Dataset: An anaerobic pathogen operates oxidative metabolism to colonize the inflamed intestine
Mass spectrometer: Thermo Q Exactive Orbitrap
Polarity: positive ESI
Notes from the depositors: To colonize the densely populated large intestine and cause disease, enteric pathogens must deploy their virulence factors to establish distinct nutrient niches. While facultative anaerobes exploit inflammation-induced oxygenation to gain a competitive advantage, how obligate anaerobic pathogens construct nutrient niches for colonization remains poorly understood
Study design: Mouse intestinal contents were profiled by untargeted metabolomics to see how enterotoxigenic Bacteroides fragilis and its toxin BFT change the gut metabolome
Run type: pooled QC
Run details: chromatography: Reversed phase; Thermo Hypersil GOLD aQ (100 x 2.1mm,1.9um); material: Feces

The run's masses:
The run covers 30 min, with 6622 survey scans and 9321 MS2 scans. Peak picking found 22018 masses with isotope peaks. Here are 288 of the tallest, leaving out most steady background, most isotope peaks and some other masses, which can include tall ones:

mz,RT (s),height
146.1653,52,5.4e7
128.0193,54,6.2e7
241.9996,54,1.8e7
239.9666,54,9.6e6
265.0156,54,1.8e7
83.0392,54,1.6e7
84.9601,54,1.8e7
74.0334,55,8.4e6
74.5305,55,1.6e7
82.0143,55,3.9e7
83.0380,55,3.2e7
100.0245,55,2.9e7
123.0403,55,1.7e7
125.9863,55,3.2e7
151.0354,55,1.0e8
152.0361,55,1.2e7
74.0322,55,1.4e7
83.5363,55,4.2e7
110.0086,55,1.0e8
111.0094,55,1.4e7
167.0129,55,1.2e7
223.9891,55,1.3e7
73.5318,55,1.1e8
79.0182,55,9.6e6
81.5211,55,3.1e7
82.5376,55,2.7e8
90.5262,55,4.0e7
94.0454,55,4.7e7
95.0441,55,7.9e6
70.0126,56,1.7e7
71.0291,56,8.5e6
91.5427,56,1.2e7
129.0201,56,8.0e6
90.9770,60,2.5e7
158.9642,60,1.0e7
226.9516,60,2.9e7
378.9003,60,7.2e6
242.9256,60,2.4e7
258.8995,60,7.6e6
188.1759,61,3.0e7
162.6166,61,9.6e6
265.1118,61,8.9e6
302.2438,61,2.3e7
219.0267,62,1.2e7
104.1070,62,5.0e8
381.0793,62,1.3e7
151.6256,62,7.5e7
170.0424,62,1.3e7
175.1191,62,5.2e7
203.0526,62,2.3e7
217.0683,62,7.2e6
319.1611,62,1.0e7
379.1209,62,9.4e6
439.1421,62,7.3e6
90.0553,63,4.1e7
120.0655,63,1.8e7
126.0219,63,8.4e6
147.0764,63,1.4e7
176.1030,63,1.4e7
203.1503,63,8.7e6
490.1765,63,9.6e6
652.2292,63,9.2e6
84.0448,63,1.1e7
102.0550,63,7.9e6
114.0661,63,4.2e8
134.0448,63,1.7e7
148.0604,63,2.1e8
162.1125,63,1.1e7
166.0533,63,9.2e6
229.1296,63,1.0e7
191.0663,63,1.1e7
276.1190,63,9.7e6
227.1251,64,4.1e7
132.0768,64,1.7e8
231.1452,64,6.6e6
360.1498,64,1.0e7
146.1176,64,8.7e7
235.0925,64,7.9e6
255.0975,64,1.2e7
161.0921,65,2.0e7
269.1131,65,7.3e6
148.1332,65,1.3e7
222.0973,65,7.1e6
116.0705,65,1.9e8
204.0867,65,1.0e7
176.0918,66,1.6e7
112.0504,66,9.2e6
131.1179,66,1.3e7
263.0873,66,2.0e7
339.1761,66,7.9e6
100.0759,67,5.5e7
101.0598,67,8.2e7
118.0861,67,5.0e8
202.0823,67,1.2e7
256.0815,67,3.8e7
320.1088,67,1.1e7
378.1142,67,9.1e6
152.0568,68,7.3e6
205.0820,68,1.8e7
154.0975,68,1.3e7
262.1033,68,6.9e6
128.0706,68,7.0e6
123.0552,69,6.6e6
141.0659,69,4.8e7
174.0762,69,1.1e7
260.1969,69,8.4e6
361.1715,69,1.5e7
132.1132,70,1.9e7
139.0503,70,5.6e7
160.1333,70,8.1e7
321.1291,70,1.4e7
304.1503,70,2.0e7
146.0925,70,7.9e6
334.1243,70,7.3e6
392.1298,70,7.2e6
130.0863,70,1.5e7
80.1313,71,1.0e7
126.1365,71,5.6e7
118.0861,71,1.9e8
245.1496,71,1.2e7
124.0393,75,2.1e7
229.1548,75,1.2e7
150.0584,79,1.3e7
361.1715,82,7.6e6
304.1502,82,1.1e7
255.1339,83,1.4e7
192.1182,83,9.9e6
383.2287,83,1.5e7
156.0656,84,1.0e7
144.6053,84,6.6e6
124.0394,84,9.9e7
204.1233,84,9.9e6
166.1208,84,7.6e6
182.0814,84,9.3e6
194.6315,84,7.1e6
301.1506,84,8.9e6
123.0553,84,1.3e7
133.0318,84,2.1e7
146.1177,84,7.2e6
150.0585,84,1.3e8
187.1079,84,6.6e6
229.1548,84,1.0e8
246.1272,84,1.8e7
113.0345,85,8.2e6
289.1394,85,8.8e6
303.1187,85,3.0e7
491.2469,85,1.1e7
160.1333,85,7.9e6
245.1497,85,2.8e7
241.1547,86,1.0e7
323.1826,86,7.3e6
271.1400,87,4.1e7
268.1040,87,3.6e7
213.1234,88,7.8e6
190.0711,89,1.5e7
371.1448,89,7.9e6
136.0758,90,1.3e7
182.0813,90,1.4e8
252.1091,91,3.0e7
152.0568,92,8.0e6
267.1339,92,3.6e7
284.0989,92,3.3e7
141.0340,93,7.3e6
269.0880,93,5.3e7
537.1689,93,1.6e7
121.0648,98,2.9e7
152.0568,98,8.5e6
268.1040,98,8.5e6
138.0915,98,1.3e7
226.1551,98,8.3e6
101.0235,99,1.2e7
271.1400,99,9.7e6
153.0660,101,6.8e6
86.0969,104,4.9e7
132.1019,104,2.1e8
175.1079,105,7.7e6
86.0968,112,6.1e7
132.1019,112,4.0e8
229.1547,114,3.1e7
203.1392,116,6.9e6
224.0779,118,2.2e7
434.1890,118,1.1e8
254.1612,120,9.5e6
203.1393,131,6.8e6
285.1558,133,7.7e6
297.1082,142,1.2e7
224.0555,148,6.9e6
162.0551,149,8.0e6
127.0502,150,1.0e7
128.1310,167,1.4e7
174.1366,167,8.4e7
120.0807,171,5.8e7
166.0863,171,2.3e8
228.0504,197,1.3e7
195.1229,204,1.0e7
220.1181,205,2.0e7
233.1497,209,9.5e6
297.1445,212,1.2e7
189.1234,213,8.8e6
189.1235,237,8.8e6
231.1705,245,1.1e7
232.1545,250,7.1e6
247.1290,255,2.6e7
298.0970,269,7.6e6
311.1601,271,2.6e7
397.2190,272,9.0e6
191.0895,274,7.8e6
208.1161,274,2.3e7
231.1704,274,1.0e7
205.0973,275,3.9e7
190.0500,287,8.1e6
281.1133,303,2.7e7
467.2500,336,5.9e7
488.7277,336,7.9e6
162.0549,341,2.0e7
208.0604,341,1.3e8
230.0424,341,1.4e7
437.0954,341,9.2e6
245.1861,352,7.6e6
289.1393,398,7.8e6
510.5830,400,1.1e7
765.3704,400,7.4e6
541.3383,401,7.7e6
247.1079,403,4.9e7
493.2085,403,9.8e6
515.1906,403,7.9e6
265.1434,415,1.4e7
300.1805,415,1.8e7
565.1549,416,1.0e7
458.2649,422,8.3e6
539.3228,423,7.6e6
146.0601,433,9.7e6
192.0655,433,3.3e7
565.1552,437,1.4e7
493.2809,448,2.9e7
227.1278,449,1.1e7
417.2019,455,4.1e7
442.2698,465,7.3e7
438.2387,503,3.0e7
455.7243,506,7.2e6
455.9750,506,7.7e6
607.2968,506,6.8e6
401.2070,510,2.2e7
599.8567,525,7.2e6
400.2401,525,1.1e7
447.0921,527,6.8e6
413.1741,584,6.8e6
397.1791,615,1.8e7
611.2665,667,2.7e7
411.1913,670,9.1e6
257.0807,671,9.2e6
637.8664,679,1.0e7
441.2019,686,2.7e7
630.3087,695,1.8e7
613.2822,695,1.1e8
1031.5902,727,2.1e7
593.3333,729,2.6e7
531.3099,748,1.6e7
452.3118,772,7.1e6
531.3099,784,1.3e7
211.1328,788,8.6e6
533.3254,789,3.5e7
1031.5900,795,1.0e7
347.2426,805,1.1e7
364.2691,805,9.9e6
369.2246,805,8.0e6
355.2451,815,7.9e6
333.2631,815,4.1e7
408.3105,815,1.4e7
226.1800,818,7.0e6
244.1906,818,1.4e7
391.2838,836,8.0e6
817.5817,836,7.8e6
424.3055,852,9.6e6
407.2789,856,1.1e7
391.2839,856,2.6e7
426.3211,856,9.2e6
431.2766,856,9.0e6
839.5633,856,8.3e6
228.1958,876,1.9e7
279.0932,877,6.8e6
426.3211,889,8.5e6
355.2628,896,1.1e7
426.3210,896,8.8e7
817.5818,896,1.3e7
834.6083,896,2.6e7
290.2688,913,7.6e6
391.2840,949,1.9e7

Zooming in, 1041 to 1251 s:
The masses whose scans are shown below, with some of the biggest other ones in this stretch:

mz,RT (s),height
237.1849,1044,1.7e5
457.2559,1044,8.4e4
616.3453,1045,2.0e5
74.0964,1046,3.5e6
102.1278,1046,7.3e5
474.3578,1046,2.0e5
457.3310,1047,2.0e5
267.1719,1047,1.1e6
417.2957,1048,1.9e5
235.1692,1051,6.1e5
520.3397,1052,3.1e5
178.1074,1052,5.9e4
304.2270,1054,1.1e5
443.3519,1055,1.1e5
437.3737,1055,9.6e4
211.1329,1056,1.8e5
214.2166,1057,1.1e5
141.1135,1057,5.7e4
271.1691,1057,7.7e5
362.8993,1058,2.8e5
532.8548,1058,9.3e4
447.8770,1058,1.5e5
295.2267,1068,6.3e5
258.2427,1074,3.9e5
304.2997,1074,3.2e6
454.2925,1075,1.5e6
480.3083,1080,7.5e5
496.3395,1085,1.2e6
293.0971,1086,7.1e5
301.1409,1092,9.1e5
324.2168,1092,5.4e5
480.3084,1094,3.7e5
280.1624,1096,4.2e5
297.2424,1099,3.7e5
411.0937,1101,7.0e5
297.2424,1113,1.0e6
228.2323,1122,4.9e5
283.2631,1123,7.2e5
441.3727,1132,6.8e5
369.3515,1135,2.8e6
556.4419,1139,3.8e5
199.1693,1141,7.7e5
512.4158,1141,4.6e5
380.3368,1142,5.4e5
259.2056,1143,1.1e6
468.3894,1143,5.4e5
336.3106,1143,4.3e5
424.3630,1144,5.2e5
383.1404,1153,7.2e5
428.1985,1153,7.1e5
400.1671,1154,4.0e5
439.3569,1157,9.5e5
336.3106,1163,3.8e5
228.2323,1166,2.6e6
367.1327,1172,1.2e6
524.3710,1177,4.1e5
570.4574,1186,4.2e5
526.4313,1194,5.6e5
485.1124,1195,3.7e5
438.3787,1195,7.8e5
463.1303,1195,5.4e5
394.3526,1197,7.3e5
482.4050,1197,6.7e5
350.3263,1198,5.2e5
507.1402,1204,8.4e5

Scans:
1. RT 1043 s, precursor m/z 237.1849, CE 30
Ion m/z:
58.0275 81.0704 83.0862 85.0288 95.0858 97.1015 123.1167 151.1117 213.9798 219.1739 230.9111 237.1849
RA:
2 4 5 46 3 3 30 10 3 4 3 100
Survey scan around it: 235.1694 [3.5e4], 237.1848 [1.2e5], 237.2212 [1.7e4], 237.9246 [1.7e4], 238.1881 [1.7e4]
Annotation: Composition C15H25O2+; not identified further. Estimated probability 0.99.
Fragment ions: 237.1849: C15H25O2+ (precursor) | 219.1739: C15H23O+ (H2O lost) | 151.1117: C10H15O+ (C5H10O lost) | 123.1167: C9H15+ | 97.1015: C7H13+ | 95.0858: C7H11+ | 85.0288: C4H5O2+ | 83.0862: C6H11+ | 81.0704: C6H9+

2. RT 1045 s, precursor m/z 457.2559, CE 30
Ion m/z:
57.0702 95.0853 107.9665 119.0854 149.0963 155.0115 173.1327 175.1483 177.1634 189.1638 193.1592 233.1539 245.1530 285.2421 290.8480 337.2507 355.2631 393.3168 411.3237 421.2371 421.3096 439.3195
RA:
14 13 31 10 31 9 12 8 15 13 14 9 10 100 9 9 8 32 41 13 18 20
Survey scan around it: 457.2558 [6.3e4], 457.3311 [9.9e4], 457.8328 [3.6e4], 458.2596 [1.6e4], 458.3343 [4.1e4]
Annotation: Best ion formula, uncertain: C25H38NaO6+. The call may need more than this one scan. Estimated probability 0.71. The spectrum may be mixed.
Fragment ions: 355.2631: C24H35O2+ | 337.2507: C22H34NaO+ | 285.2421: C17H33O3+ | 245.1530: C16H21O2+ | 233.1539: C15H21O2+ | 193.1592: C13H21O+ | 189.1638: C14H21+ | 177.1634: C13H21+ | 175.1483: C13H19+ | 173.1327: C13H17+ | 149.0963: C10H13O+ | 119.0854: C9H11+ | 95.0853: C7H11+ | 57.0702: C4H9+

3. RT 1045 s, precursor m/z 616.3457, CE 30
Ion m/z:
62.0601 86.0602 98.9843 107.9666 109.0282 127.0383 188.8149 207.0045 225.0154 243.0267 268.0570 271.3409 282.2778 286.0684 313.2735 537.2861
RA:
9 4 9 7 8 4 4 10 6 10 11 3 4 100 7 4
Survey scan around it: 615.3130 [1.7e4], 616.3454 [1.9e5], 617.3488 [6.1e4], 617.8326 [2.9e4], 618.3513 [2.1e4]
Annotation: Likely formula C27H54NO12P ([M+H]+, ion C27H55NO12P+). Estimated probability 0.78. Likely class: Glycerophospholipids.
Fragment ions: 313.2735: C19H37O3+ | 286.0684: C8H17NO8P+ | 268.0570: C12H12O7+• | 243.0267: C6H12O8P+ | 225.0154: C6H10O7P+ | 207.0045: C6H8O6P+ | 109.0282: C6H5O2+ | 98.9843: H4O4P+ | 62.0601: C2H8NO+

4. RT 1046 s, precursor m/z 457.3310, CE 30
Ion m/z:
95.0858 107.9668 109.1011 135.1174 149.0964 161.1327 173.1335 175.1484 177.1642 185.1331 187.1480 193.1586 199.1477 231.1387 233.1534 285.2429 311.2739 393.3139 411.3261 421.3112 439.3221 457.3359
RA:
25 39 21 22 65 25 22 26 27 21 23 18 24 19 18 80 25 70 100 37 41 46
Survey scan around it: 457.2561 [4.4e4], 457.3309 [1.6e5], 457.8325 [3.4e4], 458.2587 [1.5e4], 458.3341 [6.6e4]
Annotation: Likely formula C29H44O4 ([M+H]+, ion C29H45O4+). Estimated probability 0.81.
Fragment ions: 457.3359: C29H45O4+ (precursor) | 439.3221: C29H43O3+ (H2O lost) | 421.3112: C29H41O2+ (2 H2O lost) | 411.3261: C28H43O2+ (CH2O2 lost) | 311.2739: C23H35+ | 285.2429: C17H33O3+ | 233.1534: C15H21O2+ | 231.1387: C15H19O2+ | 199.1477: C15H19+ | 193.1586: C13H21O+ | 187.1480: C14H19+ | 185.1331: C14H17+ | 177.1642: C13H21+ | 175.1484: C13H19+ | 173.1335: C13H17+ | 161.1327: C12H17+ | 149.0964: C10H13O+ | 135.1174: C10H15+ | 109.1011: C8H13+ | 95.0858: C7H11+
Chance of each structure for C29H44O4 [M+H]+: 30-Norhederagenin, C=C1CCC2(C(=O)O)CCC3(C)C(=CCC4C5(C)CCC(O)C(C)(CO)C5CCC43C)C2C1 11% | CC(C)=CCCC1=C2C(CC3(C)C2CC(O)C2C4(C)CCC(O)C(C)C4CCC23C)OC1=O 4% | not listed 85%

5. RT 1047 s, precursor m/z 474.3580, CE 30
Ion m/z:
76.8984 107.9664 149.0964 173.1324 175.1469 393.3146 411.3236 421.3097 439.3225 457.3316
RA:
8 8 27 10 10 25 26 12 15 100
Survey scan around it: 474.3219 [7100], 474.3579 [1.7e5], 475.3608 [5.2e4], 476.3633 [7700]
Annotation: Elutes with scan 4, and the two masses fit one molecule, C29H44O4, as [M+H]+ there and [M+NH4]+ here. The ion is then C29H48NO4+.
Fragment ions: 457.3316: C29H45O4+ (NH3 lost) | 421.3097: C29H41O2+ (2 H2O + NH3 lost) | 393.3146: C28H41O+ | 173.1324: C13H17+ | 149.0964: C10H13O+

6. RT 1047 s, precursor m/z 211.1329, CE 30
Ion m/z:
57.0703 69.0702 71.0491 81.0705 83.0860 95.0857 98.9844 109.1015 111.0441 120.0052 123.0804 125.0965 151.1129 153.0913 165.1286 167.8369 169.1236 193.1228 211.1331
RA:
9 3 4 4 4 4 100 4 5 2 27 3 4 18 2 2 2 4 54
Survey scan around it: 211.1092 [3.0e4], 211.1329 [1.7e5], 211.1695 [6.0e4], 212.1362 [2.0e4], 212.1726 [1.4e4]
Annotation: Composition C12H19O3+; not identified further. Some main peaks are unassigned, so the spectrum may be mixed.

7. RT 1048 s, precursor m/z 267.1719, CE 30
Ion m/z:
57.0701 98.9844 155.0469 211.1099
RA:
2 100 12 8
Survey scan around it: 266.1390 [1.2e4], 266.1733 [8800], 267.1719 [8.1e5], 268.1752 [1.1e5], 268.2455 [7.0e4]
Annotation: [M+H]+ of C12H27O4P: Tributyl phosphate, CCCCOP(=O)(OCCCC)OCCCC. Estimated probability 0.92. Likely class: Organic phosphoric acids and derivatives.
Fragment ions: 211.1099: C8H20O4P+ (C4H8 lost) | 155.0469: C4H12O4P+ | 98.9844: H4O4P+
Chance of each structure for C12H27O4P [M+H]+: Tributyl phosphate, CCCCOP(=O)(OCCCC)OCCCC 92% | not listed 8%

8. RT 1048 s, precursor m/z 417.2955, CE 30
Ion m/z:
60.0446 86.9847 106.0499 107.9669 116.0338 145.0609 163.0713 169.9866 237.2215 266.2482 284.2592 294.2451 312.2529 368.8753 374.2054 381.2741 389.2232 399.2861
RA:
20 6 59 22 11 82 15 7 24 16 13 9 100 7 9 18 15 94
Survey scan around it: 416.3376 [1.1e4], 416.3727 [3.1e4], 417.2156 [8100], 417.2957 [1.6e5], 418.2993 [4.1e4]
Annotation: Likely formula C21H40N2O6 ([M+H]+, ion C21H41N2O6+). Estimated probability 0.96. Likely class: Carboxylic acids and derivatives.
Fragment ions: 399.2861: C21H39N2O5+ (H2O lost) | 381.2741: C21H37N2O4+ (2 H2O lost) | 312.2529: C18H34NO3+ | 284.2592: C17H34NO2+ | 266.2482: C17H32NO+ | 237.2215: C16H29O+ | 163.0713: C5H11N2O4+ | 145.0609: C5H9N2O3+ | 116.0338: C4H6NO3+ | 106.0499: C3H8NO3+ | 60.0446: C2H6NO+
Chance of each structure for C21H40N2O6 [M+H]+: CCCCCCCCCCCCCC(O)CC(=O)NCC(=O)NC(CO)C(=O)O (in silico) 20% | CC(C)CCCCCCCCCCC(O)CC(=O)NCC(=O)NC(CO)C(=O)O (in silico) 4% | not listed 76%

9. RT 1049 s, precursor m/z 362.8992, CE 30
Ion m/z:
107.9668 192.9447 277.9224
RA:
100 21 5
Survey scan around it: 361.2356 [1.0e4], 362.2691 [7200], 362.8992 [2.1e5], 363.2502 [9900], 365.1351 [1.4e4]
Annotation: Reads as salt cluster ion (N4O12Na5+). Estimated probability 0.97.

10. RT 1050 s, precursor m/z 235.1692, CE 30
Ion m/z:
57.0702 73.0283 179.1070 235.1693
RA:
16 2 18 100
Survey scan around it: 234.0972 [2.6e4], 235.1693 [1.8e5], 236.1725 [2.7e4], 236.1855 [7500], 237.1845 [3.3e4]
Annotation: [M+H]+ of C15H22O2; probably 3,5-Ditert-butyl-4-hydroxybenzaldehyde, CC(C)(C)c1cc(C=O)cc(C(C)(C)C)c1O or a near isomer. Estimated probability 0.84.
Fragment ions: 235.1693: C15H23O2+ (precursor) | 179.1070: C11H15O2+ (C4H8 lost) | 73.0283: C3H5O2+ | 57.0702: C4H9+
Chance of each structure for C15H22O2 [M+H]+: 3,5-Ditert-butyl-4-hydroxybenzaldehyde, CC(C)(C)c1cc(C=O)cc(C(C)(C)C)c1O 48% | 3,5-Di-tert-butylsalicylaldehyde, CC(C)(C)c1cc(C=O)c(O)c(C(C)(C)C)c1 12% | not listed 40%

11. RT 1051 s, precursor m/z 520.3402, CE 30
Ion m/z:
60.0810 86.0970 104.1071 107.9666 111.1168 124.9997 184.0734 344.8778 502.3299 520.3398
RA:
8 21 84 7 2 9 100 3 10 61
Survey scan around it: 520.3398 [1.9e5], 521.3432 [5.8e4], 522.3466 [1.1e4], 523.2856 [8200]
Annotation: lysophosphatidylcholine; LPC 18:2; C26H50NO7P; [M+H]+.
Fragment ions: 520.3398: C26H51NO7P+ (precursor) | 502.3299: C26H49NO6P+ (H2O lost) | 184.0734: C5H15NO4P+ | 124.9997: C2H6O4P+ | 104.1071: C5H14NO+ | 86.0970: C5H12N+ | 60.0810: C3H10N+

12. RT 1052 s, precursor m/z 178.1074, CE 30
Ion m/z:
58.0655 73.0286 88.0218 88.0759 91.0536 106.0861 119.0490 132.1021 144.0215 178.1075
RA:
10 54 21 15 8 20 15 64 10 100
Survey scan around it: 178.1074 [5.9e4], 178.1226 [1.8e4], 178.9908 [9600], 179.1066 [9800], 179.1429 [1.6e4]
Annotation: Composition C7H16NO4+; not identified further. Estimated probability 1.00. Likely class: Carboxylic acids and derivatives.
Fragment ions: 178.1075: C7H16NO4+ (precursor) | 132.1021: C6H14NO2+ (CH2O2 lost) | 106.0861: C4H12NO2+ (C3H4O2 lost) | 88.0759: C4H10NO+ (C3H6O3 lost) | 73.0286: C3H5O2+ | 58.0655: C3H8N+
Chance of each structure for C7H15NO4 [M+H]+: 2-[bis(2-hydroxyethyl)amino]ethyl formate, O=COCCN(CCO)CCO 21% | not listed 79%

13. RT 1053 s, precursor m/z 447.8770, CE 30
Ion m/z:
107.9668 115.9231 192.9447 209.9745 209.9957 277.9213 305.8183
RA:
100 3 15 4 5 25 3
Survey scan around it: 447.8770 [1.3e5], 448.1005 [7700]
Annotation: Reads as salt cluster ion (N5O15Na6+). Estimated probability 0.84.

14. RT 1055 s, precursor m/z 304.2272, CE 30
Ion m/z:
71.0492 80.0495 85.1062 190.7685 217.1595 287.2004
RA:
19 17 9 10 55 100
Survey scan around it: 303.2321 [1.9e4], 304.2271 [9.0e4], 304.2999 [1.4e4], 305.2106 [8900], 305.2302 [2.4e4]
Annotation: Composition C19H30NO2+; not identified further. Estimated probability 0.99.
Fragment ions: 287.2004: C19H27O2+ (NH3 lost) | 217.1595: C15H21O+ (C4H9NO lost) | 71.0492: C4H7O+

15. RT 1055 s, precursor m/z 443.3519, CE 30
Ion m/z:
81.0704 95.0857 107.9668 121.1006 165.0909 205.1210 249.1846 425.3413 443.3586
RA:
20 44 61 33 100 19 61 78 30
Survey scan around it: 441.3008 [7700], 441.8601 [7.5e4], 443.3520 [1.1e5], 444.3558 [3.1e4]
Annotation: Composition C29H47O3+; not identified further. Estimated probability 0.97. Likely class: Prenol lipids.
Fragment ions: 425.3413: C29H45O2+ (H2O lost) | 249.1846: C16H25O2+ | 165.0909: C10H13O2+ | 121.1006: C9H13+ | 95.0857: C7H11+ | 81.0704: C6H9+

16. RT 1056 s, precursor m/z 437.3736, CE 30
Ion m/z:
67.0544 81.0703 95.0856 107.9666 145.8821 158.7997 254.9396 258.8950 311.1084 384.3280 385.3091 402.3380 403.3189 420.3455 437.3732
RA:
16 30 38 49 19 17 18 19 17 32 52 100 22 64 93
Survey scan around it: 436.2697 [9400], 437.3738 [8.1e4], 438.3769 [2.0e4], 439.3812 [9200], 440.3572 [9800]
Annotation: Best ion formula, uncertain: C26H49N2O3+.

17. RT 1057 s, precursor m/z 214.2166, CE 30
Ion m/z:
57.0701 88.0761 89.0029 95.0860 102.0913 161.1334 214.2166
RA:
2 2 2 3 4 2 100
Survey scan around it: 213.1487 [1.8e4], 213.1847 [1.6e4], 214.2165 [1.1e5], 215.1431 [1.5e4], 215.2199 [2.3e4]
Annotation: [M+H]+ of C13H27NO; a weak lead is Tridecanamide, CCCCCCCCCCCCC(N)=O or something close to it. Estimated probability 0.65.
Fragment ions: 214.2166: C13H28NO+ (precursor) | 102.0913: C5H12NO+ | 95.0860: C7H11+ | 88.0761: C4H10NO+ | 57.0701: C4H9+

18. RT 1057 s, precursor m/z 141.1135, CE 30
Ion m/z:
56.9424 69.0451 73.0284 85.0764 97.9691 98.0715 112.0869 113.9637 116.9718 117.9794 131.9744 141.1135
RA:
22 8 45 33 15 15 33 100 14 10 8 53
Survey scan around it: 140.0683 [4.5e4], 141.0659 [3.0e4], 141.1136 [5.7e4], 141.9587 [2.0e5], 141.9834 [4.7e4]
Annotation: Composition C6H13N4+; not identified further. Some main peaks are unassigned, so the spectrum may be mixed. The spectrum may be mixed.

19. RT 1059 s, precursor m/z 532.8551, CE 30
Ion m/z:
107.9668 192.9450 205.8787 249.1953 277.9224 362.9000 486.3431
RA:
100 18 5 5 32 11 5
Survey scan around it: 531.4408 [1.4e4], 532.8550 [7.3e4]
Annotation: Reads as inorganic or metal-containing ion. Estimated probability 0.80.

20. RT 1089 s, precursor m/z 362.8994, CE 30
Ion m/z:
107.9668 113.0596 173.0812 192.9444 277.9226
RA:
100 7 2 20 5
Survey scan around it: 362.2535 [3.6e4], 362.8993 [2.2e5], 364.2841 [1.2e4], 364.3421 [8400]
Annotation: Reads as salt cluster ion (N4O12Na5+). Estimated probability 0.97.

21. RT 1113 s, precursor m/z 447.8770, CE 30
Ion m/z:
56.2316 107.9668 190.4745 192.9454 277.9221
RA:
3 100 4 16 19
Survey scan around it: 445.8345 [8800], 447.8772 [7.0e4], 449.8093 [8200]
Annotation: Reads as salt cluster ion (N5O15Na6+). Estimated probability 0.84.

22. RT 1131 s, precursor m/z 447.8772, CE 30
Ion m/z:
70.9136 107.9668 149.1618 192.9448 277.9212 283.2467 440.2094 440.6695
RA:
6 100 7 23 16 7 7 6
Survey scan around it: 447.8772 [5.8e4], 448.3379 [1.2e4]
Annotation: Reads as salt cluster ion (N5O15Na6+). Estimated probability 0.84.

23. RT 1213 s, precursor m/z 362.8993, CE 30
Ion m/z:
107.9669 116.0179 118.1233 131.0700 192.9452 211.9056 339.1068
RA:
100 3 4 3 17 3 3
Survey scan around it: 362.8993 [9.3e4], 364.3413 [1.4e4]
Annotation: Reads as salt cluster ion (N4O12Na5+). Estimated probability 0.96.

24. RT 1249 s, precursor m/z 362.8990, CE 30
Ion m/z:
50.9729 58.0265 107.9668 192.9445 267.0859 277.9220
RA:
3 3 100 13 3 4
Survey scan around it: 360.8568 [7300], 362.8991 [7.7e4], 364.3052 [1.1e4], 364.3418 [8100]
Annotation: Reads as salt cluster ion (N4O12Na5+). Estimated probability 0.97.

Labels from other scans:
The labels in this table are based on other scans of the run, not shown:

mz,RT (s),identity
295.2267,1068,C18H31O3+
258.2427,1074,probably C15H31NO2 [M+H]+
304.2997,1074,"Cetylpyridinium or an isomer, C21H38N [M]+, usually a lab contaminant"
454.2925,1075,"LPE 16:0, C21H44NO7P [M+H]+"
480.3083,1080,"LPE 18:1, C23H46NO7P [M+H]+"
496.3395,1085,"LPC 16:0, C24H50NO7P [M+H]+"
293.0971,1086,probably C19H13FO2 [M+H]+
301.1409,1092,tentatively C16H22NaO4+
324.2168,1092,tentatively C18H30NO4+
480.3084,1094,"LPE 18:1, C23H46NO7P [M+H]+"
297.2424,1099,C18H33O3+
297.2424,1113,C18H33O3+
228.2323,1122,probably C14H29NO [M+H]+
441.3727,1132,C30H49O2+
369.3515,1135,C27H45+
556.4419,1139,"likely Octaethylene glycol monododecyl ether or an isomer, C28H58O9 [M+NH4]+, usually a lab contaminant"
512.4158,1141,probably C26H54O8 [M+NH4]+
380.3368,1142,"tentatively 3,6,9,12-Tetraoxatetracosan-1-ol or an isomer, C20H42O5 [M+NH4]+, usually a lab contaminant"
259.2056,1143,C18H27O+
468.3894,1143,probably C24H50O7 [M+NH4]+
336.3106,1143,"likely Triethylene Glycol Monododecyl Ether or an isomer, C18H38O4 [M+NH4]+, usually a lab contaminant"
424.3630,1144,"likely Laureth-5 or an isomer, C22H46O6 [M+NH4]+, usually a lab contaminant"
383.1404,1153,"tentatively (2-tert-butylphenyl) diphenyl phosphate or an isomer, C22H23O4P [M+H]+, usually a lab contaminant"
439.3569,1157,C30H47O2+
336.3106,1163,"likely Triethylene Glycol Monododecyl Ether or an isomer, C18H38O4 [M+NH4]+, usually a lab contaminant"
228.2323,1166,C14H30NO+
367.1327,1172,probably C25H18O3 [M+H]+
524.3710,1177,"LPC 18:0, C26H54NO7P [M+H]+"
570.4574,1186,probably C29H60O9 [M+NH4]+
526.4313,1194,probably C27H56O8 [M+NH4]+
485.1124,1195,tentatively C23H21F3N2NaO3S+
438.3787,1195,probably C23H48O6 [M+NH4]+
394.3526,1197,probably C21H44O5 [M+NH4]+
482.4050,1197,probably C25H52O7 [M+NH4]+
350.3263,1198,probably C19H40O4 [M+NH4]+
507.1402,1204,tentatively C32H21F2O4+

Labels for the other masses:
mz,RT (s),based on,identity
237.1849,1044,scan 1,C15H25O2+
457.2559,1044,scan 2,tentatively C25H38NaO6+ (the spectrum may be mixed)
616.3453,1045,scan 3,probably C27H54NO12P [M+H]+
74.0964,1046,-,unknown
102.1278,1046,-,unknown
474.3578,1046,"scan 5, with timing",probably [M+NH4]+ of the molecule that gives 457.3310 (C29H44O4)
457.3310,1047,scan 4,probably C29H44O4 [M+H]+
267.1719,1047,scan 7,"Tributyl phosphate, C12H27O4P [M+H]+, usually a lab contaminant"
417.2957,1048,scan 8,probably C21H40N2O6 [M+H]+
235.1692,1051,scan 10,"likely 3,5-Ditert-butyl-4-hydroxybenzaldehyde or an isomer, C15H22O2 [M+H]+, usually a lab contaminant"
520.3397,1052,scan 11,"LPC 18:2, C26H50NO7P [M+H]+"
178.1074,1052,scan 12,C7H16NO4+
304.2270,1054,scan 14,C19H30NO2+
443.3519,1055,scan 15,C29H47O3+
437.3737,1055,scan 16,tentatively C26H49N2O3+
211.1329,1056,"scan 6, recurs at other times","probably C12H19O3+ (the spectrum may be mixed) (perhaps background, or a peak's tail)"
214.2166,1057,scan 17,"tentatively Tridecanamide or an isomer, C13H27NO [M+H]+"
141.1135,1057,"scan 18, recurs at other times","probably C6H13N4+ (the spectrum may be mixed) (perhaps background, or a peak's tail)"
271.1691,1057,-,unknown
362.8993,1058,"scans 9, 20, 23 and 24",probably a salt cluster ion
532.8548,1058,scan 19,probably an inorganic or metal-containing ion
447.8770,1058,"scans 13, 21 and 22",probably a salt cluster ion
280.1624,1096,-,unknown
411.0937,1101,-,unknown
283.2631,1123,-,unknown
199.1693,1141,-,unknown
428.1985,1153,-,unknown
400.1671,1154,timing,"probably [M+NH4]+ of the molecule that gives 383.1404 (tentatively (2-tert-butylphenyl) diphenyl phosphate or an isomer), usually a lab contaminant"
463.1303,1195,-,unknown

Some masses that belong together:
- At 1047 s, 2 masses probably come from one molecule, C29H44O4: 457.3310 [M+H]+ and 474.3578 [M+NH4]+.
- At 1153 s, 2 masses probably come from one molecule, tentatively (2-tert-butylphenyl) diphenyl phosphate or an isomer (C22H23O4P), usually a lab contaminant: 383.1404 [M+H]+ and 400.1671 [M+NH4]+.